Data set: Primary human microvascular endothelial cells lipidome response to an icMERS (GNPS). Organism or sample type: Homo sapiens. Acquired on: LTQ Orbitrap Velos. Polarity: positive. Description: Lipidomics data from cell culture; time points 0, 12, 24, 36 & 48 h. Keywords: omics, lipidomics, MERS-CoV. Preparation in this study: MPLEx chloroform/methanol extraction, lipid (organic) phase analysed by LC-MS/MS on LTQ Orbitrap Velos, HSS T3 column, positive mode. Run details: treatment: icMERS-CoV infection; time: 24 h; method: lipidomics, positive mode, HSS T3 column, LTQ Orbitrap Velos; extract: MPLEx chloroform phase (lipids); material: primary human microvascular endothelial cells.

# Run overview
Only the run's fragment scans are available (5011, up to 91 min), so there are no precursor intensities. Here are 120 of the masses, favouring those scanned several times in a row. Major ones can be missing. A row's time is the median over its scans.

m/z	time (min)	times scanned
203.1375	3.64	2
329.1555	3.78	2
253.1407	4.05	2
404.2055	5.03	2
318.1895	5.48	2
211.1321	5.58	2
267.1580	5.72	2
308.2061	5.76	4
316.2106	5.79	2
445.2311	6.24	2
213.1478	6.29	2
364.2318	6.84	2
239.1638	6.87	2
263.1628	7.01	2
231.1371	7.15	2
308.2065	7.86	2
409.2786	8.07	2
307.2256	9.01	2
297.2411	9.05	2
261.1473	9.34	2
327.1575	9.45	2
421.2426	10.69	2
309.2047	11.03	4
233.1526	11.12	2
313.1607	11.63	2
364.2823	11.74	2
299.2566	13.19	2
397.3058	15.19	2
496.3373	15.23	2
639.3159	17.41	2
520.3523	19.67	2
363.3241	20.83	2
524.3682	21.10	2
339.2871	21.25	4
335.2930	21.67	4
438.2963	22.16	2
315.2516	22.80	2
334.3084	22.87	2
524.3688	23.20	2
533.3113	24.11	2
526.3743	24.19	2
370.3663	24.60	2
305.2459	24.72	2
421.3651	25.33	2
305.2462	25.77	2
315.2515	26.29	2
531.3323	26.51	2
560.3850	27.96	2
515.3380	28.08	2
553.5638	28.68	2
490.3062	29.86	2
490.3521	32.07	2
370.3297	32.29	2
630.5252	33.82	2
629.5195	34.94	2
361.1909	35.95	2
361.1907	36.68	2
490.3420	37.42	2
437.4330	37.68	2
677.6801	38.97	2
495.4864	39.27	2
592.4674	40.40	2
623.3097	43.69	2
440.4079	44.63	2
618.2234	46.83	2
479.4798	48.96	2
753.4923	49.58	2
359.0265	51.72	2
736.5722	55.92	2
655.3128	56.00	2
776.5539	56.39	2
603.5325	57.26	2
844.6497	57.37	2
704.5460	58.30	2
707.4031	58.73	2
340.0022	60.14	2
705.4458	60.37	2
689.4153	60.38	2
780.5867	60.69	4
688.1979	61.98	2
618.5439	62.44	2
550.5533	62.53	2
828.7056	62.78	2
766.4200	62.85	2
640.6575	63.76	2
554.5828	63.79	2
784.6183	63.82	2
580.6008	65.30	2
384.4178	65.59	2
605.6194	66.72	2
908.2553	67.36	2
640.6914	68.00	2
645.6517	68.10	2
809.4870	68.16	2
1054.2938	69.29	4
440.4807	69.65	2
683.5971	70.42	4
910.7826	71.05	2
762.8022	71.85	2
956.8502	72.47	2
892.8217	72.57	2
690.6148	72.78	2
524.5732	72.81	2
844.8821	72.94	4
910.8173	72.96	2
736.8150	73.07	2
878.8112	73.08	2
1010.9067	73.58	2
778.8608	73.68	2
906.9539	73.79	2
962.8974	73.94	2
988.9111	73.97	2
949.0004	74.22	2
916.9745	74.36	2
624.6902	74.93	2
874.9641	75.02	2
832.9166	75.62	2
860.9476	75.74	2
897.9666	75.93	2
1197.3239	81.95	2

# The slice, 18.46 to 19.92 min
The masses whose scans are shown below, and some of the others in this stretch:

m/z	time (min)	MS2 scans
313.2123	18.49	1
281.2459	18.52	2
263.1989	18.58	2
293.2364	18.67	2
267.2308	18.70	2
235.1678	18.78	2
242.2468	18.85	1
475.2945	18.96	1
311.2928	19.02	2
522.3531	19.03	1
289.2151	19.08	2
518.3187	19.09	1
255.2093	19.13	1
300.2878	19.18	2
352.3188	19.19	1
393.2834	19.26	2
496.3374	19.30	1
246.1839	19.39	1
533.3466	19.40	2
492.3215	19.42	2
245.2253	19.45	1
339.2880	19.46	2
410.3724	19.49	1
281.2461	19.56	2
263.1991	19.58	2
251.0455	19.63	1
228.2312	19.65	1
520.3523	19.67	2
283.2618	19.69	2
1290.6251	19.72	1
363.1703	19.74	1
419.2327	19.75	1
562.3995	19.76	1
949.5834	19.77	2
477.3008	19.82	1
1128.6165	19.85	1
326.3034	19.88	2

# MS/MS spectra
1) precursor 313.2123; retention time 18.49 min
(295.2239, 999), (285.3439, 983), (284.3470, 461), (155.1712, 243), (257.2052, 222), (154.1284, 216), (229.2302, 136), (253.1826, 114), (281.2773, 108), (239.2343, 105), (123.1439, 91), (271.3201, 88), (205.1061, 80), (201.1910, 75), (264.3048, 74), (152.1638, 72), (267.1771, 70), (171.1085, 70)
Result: Best ion formula, uncertain: C19H30NaO2+. Another ion of the same compound would help confirm this.

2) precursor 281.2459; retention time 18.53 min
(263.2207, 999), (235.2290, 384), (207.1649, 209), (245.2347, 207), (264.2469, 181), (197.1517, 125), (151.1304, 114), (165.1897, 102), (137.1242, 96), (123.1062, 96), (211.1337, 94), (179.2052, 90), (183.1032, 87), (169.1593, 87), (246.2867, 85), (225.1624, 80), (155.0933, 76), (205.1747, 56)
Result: Ion formula C18H33O2+; adduct and structure open. A better scan would help confirm this. Some main peaks are unassigned, so the spectrum may be mixed.

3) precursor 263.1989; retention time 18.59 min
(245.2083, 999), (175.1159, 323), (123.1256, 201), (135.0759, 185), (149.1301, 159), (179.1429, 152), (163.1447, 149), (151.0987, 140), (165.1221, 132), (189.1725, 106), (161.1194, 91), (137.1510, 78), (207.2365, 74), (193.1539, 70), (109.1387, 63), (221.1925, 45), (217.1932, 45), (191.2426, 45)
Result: Ion formula C17H27O2+; adduct and structure open. A better scan would help confirm this. Some main peaks are unassigned, so the spectrum may be mixed.

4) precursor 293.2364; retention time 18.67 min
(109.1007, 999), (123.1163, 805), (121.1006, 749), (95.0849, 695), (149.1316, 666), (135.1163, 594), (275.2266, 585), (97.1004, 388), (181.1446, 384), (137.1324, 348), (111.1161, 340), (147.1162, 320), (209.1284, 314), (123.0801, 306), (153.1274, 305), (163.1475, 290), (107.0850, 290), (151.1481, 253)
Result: Precursor loses H2O to 275.2266.

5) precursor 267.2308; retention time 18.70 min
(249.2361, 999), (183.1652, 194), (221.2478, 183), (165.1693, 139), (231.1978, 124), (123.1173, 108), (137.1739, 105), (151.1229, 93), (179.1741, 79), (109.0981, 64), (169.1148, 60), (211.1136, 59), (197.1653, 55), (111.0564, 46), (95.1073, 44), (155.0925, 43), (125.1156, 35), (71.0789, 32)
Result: Ion formula C17H31O2+; adduct and structure open. A better scan would help confirm this. Some main peaks are unassigned, so the spectrum may be mixed.

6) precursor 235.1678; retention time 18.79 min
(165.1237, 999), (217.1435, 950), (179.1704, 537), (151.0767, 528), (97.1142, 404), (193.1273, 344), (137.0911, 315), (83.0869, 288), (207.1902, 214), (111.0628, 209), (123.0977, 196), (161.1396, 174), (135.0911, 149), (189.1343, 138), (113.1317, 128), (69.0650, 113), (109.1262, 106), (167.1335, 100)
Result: Ion formula C15H23O2+; adduct and structure open. A better scan would help confirm this. Some main peaks are unassigned, so the spectrum may be mixed.

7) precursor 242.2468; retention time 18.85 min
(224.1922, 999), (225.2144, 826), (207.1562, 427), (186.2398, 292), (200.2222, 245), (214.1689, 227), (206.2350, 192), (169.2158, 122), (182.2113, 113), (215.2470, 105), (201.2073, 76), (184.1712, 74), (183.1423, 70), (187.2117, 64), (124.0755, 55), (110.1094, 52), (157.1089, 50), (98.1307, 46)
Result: Best ion formula, uncertain: C15H32NO+. Some main peaks are unassigned, so the spectrum may be mixed.

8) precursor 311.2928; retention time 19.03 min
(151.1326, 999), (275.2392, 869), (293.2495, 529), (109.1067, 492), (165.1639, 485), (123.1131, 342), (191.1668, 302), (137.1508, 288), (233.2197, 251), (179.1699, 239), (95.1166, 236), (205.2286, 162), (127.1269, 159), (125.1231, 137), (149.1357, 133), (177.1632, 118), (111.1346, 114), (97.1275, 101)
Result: Best ion formula, uncertain: C20H39O2+. Some main peaks are unassigned, so the spectrum may be mixed.

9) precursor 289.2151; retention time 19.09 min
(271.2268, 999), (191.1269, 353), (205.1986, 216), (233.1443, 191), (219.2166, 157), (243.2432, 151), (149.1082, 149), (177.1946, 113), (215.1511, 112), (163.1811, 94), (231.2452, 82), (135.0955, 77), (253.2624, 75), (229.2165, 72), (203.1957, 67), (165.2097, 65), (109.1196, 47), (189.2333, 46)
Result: Ion formula C19H29O2+; adduct and structure open. A better scan would help confirm this. Some main peaks are unassigned, so the spectrum may be mixed.

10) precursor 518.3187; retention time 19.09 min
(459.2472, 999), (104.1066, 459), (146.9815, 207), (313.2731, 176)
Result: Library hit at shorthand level: LPC 16:0 | C24H50NO7P | [M+Na]+. The spectrum gives chain length, not branching or attachment site.
Peaks:
  459.2472 = C21H41NaO7P+ loss of C3H9N
  313.2731 = C19H37O3+
  146.9815 = C2H5NaO4P+
  104.1066 = C5H14NO+

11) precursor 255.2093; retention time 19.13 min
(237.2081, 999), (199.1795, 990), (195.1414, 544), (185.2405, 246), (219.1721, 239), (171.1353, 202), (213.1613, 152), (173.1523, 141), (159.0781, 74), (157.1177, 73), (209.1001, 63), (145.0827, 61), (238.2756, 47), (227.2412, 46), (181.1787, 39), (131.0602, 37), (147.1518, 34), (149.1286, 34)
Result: Ion formula C19H27+; adduct and structure open. A better scan would help confirm this. Some main peaks are unassigned, so the spectrum may be mixed.

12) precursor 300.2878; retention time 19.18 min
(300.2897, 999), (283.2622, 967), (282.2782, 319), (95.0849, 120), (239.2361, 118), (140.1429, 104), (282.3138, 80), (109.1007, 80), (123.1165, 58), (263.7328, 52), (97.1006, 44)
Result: [M+H]+ of C18H37NO2; a weak lead is Palmitoylethanolamide, CCCCCCCCCCCCCCCC(=O)NCCO or something close to it. Class: Organonitrogen compounds.
Peaks:
  300.2897 = C18H38NO2+ (precursor)
  283.2622 = C18H35O2+ loss of NH3
  282.2782 = C18H36NO+ loss of H2O
  239.2361 = C16H31O+ loss of C2H7NO
  140.1429 = C9H18N+
  123.1165 = C9H15+
  109.1007 = C8H13+
  97.1006 = C7H13+
  95.0849 = C7H11+

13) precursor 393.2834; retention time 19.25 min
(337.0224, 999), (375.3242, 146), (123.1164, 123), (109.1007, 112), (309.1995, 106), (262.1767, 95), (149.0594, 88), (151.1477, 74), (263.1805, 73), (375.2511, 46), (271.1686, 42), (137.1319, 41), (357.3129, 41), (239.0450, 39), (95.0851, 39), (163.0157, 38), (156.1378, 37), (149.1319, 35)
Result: Fragments with one fitting formula: 151.1477 C11H19+, 123.1164 C9H15+, 109.1007 C8H13+.

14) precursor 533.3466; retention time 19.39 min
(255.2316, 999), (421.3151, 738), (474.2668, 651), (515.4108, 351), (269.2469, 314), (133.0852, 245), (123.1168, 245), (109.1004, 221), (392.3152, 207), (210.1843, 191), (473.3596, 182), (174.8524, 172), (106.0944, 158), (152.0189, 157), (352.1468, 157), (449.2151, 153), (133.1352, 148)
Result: Fragments with one fitting formula: 133.0852 C6H13O3+, 123.1168 C9H15+, 109.1004 C8H13+. Possible markers: 133.0852 (polyethylene glycol unit).

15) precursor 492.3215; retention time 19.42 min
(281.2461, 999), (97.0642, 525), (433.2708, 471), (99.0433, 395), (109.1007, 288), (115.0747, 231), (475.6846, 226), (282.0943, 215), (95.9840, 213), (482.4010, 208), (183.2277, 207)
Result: Fragments with one fitting formula: 115.0747 C6H11O2+, 109.1007 C8H13+, 97.0642 C6H9O+.

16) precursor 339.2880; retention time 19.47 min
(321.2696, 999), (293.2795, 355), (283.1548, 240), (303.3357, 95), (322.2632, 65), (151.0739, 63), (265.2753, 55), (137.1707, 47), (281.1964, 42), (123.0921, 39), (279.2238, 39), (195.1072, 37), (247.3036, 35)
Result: Ion formula C21H39O3+; adduct and structure open. A better scan would help confirm this. Some main peaks are unassigned, so the spectrum may be mixed.

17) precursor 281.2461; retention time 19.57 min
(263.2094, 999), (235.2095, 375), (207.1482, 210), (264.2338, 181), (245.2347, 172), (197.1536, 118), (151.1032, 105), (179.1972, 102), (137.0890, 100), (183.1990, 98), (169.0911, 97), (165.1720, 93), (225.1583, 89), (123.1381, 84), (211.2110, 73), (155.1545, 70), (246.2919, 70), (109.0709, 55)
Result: Ion formula C18H33O2+; adduct and structure open. A better scan would help confirm this. Some main peaks are unassigned, so the spectrum may be mixed.

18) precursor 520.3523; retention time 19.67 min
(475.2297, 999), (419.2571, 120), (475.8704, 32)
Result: Best ion formula, uncertain: C30H51NO4P+. A better scan would help confirm this. Some main peaks are unassigned, so the spectrum may be mixed.

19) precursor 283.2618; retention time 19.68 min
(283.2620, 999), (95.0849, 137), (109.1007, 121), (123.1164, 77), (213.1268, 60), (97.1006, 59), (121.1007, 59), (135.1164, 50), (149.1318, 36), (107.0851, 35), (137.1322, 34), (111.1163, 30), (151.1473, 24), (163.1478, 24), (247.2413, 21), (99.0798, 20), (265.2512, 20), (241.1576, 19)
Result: Ion C18H35O2+, likely [M+H]+ of C18H34O2; structure open.
Peaks:
  283.2620 = C18H35O2+ (precursor)
  265.2512 = C18H33O+ loss of H2O
  247.2413 = C18H31+ loss of 2 H2O
  151.1473 = C11H19+
  149.1318 = C11H17+
  137.1322 = C10H17+
  135.1164 = C10H15+
  123.1164 = C9H15+
  121.1007 = C9H13+
  111.1163 = C8H15+
  109.1007 = C8H13+
  107.0851 = C8H11+
  99.0798 = C6H11O+
  97.1006 = C7H13+
  95.0849 = C7H11+

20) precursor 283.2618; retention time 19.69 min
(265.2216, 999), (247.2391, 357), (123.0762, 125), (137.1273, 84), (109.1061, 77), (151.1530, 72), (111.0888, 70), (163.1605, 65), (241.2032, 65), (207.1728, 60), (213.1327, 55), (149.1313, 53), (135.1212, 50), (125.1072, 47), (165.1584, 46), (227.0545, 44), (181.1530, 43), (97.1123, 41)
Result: Best ion formula, uncertain: C18H35O2+.

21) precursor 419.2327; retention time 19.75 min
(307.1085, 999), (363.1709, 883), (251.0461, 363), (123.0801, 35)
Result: Ion C24H36O4P+, likely [M+H]+ of C24H35O4P; structure open.
Peaks:
  363.1709 = C20H28O4P+ loss of C4H8
  307.1085 = C16H20O4P+
  251.0461 = C12H12O4P+

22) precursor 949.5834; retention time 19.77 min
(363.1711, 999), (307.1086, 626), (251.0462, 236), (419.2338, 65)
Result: Best ion formula, uncertain: C56H87O8P2+.
Peaks:
  419.2338 = C24H36O4P+
  363.1711 = C20H28O4P+
  307.1086 = C16H20O4P+
  251.0462 = C12H12O4P+

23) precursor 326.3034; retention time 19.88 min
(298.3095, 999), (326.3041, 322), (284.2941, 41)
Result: Ion formula C20H40NO2+; adduct and structure open.
Peaks:
  326.3041 = C20H40NO2+ (precursor)
  298.3095 = C19H40NO+ loss of CO
  284.2941 = C18H38NO+ loss of C2H2O

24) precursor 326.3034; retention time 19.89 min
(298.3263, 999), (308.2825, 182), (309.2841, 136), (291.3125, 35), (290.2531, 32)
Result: Ion formula C20H40NO2+; adduct and structure open. A better scan would help confirm this. Some main peaks are unassigned, so the spectrum may be mixed.

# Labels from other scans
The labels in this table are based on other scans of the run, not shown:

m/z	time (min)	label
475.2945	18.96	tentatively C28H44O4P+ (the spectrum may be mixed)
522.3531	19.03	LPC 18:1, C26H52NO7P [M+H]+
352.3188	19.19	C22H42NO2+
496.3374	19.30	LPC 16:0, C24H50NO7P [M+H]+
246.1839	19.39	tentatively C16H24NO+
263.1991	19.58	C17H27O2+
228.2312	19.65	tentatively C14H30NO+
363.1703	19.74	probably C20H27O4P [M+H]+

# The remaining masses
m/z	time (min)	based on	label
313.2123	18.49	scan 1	tentatively C19H30NaO2+
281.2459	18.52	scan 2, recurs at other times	probably C18H33O2+ (the spectrum may be mixed) (perhaps background, or a peak's tail)
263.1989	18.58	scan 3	probably C17H27O2+ (the spectrum may be mixed)
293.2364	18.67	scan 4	unlabelled
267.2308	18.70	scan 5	probably C17H31O2+ (the spectrum may be mixed)
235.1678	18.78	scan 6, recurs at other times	probably C15H23O2+ (the spectrum may be mixed) (perhaps background, or a peak's tail)
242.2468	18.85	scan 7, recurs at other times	tentatively C15H32NO+ (the spectrum may be mixed) (perhaps background, or a peak's tail)
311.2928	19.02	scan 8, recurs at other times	tentatively C20H39O2+ (the spectrum may be mixed) (perhaps background, or a peak's tail)
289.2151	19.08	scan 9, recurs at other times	probably C19H29O2+ (the spectrum may be mixed) (perhaps background, or a peak's tail)
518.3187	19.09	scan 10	putatively LPC 16:0, C24H50NO7P [M+Na]+
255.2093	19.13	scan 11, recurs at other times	probably C19H27+ (the spectrum may be mixed) (perhaps background, or a peak's tail)
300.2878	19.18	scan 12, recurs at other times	tentatively Palmitoylethanolamide or an isomer, C18H37NO2 [M+H]+ (perhaps background, or a peak's tail)
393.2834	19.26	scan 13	unlabelled
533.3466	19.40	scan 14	unlabelled
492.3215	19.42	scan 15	unlabelled
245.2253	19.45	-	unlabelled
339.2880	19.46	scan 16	probably C21H39O3+ (the spectrum may be mixed)
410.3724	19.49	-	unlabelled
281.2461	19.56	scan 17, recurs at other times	probably C18H33O2+ (the spectrum may be mixed) (perhaps background, or a peak's tail)
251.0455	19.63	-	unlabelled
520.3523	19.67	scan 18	tentatively C30H51NO4P+ (the spectrum may be mixed)
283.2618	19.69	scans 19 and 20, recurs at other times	probably C18H34O2 [M+H]+ (perhaps background, or a peak's tail)
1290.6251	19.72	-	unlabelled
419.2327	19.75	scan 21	probably C24H35O4P [M+H]+
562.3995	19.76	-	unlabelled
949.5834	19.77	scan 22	tentatively C56H87O8P2+
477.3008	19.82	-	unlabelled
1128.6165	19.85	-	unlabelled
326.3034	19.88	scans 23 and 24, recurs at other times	C20H40NO2+ (perhaps background, or a peak's tail)